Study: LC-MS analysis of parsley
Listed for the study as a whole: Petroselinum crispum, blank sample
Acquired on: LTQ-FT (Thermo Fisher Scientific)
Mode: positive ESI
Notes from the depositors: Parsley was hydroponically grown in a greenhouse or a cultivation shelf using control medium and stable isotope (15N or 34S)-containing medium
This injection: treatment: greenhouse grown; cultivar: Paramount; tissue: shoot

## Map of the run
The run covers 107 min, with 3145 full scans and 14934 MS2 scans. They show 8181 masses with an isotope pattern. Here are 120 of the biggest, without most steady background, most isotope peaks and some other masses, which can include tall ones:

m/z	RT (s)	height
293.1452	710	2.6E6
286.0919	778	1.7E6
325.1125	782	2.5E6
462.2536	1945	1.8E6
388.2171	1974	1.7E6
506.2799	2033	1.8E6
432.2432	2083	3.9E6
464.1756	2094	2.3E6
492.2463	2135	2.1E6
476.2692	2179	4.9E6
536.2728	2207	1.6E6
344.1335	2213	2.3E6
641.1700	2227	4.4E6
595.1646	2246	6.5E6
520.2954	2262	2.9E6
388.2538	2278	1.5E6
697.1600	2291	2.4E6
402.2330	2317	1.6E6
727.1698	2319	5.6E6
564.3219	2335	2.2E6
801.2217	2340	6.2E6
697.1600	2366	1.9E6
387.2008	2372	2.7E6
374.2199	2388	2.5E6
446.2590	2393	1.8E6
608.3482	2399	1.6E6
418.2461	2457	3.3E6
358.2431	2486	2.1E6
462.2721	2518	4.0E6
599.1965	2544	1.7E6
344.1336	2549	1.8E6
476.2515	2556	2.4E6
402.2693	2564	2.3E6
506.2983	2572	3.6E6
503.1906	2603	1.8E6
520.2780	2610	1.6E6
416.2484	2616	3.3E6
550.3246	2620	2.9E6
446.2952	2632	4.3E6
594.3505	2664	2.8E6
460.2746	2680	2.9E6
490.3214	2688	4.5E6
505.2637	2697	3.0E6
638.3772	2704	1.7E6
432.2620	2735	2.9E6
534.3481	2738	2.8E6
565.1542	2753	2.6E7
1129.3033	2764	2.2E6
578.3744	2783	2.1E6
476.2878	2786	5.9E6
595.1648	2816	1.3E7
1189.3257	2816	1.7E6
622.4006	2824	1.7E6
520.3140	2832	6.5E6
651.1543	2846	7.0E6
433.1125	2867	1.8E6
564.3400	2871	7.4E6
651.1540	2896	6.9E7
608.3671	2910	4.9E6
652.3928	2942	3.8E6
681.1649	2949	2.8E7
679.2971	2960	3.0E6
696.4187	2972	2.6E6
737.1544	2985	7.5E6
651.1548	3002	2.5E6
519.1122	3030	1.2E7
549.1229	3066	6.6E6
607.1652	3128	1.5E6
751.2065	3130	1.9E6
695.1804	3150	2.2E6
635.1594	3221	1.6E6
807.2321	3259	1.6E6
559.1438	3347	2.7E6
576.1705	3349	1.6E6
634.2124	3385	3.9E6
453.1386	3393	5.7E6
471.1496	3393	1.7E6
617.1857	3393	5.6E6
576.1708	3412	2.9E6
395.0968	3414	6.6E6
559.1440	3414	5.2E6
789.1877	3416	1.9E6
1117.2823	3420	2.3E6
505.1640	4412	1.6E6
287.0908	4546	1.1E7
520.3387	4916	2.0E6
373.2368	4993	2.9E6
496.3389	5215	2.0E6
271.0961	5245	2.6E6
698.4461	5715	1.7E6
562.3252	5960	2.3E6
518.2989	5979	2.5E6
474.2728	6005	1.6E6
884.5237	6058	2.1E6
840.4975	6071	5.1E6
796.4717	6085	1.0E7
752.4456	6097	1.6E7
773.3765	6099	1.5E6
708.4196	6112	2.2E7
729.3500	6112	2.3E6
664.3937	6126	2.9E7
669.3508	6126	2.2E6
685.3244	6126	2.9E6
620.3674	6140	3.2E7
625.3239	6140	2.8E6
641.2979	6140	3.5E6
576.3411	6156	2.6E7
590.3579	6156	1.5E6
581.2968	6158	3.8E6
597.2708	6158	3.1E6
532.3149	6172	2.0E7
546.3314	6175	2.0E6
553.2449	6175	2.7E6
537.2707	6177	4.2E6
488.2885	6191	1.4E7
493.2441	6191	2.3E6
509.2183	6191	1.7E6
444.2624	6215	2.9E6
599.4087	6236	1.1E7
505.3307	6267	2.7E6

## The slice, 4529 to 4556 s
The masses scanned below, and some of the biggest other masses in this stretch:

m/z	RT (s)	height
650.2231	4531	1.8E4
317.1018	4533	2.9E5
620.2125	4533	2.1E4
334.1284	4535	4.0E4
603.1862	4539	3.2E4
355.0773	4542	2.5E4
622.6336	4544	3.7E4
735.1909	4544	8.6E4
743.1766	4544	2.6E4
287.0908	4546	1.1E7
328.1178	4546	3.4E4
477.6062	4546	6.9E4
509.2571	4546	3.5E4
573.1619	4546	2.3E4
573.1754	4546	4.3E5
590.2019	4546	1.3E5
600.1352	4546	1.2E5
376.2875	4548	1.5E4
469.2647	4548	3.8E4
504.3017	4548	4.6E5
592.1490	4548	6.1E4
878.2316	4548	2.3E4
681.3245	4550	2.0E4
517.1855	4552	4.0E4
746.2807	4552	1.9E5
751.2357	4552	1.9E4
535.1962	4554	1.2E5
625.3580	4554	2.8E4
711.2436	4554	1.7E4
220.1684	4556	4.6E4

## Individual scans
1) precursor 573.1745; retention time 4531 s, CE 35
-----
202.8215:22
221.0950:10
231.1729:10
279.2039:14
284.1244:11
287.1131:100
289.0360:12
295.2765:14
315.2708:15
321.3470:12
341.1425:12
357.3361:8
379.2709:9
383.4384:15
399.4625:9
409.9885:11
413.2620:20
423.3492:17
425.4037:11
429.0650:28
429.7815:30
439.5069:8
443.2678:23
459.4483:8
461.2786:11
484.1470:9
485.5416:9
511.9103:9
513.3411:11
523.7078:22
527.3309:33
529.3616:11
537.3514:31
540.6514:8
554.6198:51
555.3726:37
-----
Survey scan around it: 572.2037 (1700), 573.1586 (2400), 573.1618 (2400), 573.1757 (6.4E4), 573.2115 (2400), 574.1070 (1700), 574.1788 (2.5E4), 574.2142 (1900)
Ion formula probably C32H29O10+. This ion alone may not settle the call. Much of the strong signal is not assigned to this ion.

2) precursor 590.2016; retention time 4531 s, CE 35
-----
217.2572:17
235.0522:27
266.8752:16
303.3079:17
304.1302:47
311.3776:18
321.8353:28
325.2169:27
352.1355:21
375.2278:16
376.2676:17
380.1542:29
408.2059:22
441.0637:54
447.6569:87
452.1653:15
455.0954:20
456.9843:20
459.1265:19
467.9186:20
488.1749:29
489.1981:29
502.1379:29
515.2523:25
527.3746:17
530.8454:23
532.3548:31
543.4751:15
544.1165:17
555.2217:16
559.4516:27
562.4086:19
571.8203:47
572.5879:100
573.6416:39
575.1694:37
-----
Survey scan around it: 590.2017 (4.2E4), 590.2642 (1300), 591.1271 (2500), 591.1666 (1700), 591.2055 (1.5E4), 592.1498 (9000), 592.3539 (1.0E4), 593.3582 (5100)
The ion is C32H32NO10+. This ion alone may not settle the call. Much of the strong signal is not assigned to this ion.

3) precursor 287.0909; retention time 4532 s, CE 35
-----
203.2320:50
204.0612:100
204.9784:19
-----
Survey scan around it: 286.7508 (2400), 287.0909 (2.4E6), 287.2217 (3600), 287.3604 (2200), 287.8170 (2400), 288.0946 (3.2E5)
The ion is C16H15O5+. This scan alone may not settle the call. Much of the strong signal is not assigned to this ion.

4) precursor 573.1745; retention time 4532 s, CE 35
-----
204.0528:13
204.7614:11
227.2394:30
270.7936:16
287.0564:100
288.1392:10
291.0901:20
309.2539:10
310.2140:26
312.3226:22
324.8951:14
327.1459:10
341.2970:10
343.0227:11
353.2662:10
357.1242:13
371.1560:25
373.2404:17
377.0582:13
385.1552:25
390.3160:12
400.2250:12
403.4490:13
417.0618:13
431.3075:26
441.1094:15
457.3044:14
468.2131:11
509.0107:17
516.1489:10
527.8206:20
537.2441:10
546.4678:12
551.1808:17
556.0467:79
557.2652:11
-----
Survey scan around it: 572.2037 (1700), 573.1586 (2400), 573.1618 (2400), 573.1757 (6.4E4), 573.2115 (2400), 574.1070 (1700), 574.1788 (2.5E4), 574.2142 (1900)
Ion formula probably C32H29O10+. This ion alone may not settle the call. Much of the strong signal is not assigned to this ion.

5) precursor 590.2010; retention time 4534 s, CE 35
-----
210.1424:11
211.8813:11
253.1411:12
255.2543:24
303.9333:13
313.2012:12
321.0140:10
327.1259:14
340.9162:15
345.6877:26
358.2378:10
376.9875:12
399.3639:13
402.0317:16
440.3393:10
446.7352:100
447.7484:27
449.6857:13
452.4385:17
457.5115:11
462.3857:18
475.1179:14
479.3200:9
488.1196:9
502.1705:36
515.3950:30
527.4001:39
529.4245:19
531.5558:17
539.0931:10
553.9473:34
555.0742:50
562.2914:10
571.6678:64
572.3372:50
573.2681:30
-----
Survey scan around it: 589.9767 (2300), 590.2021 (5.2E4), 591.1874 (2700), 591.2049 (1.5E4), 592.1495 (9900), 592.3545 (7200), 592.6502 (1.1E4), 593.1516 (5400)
Ion formula probably C32H32NO10+. This ion alone may not settle the call. Much of the strong signal is not assigned to this ion.

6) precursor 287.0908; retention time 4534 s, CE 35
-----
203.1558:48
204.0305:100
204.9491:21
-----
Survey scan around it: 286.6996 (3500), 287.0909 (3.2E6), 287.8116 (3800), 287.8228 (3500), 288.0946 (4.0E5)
The ion is C16H15O5+. This scan alone may not settle the call. Much of the strong signal is not assigned to this ion.

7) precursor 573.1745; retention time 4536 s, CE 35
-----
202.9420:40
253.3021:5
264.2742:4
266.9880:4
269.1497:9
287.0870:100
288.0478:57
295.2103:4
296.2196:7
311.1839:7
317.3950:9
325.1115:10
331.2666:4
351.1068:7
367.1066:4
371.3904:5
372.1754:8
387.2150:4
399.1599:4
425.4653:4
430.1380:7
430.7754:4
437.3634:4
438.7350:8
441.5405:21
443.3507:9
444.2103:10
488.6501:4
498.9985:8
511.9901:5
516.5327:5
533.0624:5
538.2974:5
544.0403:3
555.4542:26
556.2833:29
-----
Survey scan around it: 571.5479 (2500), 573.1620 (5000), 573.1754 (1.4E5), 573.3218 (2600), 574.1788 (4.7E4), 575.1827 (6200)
The ion is C32H29O10+. This ion alone may not settle the call.

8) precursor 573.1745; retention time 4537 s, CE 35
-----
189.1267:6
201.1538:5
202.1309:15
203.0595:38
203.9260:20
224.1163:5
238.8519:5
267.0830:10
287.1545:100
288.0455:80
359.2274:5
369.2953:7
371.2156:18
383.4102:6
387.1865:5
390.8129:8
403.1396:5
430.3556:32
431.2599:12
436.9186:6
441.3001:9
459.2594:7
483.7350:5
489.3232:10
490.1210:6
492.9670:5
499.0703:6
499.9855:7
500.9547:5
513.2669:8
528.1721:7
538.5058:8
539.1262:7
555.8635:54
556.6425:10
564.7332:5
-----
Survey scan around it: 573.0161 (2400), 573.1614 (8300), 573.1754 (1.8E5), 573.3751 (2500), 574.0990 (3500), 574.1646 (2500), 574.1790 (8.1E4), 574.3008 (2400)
The ion is C32H29O10+. This ion alone may not settle the call. Much of the strong signal is not assigned to this ion.

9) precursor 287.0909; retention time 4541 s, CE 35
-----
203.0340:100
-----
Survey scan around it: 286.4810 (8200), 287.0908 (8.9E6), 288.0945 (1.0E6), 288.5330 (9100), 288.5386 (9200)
Ion formula probably C16H15O5+. Estimated probability 0.63. Class: Coumarins and derivatives.
Possible structures for C16H14O5 [M+H]+ (probability):
  Oxypeucedanin, CC1(C)OC1COc1c2ccoc2cc2oc(=O)ccc12: 26%
  other: 74%
Annotated peaks:
  203.0340 = C11H7O4+ loss of C5H8O

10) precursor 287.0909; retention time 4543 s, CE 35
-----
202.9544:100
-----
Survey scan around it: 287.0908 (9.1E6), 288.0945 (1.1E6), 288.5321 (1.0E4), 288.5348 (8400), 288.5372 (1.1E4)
The ion is C16H15O5+. This scan alone may not settle the call. Much of the strong signal is not assigned to this ion.

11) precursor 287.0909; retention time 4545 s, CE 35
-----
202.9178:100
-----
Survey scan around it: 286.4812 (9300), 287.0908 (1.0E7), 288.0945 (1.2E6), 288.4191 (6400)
The ion is C16H15O5+. This scan alone may not settle the call. Much of the strong signal is not assigned to this ion.

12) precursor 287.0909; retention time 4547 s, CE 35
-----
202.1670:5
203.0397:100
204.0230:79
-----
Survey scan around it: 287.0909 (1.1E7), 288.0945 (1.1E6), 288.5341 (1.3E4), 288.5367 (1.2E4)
The ion is C16H15O5+. This scan alone may not settle the call. Much of the strong signal is not assigned to this ion.

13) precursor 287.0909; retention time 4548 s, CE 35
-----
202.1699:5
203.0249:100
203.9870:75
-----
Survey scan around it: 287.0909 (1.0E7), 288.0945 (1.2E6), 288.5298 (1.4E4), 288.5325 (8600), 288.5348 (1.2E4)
The ion is C16H15O5+. This scan alone may not settle the call. Much of the strong signal is not assigned to this ion.

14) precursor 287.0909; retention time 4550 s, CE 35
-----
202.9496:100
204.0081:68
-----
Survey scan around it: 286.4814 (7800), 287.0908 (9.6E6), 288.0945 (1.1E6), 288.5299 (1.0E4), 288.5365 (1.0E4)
The ion is C16H15O5+. This scan alone may not settle the call. Much of the strong signal is not assigned to this ion.

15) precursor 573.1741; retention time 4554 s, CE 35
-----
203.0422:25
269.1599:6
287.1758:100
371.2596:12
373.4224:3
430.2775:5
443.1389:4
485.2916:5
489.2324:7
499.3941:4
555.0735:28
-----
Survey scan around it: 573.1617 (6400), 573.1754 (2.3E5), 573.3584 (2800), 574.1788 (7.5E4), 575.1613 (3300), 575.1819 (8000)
The ion is C32H29O10+. This ion alone may not settle the call. Much of the strong signal is not assigned to this ion.

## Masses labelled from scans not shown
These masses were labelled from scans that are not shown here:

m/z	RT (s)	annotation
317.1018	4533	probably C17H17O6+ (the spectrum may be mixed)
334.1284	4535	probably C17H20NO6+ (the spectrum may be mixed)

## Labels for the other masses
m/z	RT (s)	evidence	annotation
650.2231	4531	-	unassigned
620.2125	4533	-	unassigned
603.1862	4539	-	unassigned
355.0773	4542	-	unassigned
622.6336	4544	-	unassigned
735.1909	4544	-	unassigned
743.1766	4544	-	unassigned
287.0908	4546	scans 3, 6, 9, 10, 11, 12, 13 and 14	probably C16H15O5+ (the spectrum may be mixed)
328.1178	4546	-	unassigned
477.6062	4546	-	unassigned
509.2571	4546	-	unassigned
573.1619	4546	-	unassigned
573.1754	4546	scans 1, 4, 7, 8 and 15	tentatively C32H29O10+ (the spectrum may be mixed)
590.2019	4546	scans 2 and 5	probably C32H32NO10+ (the spectrum may be mixed)
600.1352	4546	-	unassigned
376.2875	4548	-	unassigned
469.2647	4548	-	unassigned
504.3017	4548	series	likely an ethoxylated polymer, in a series 44.026 Da apart in neutral mass
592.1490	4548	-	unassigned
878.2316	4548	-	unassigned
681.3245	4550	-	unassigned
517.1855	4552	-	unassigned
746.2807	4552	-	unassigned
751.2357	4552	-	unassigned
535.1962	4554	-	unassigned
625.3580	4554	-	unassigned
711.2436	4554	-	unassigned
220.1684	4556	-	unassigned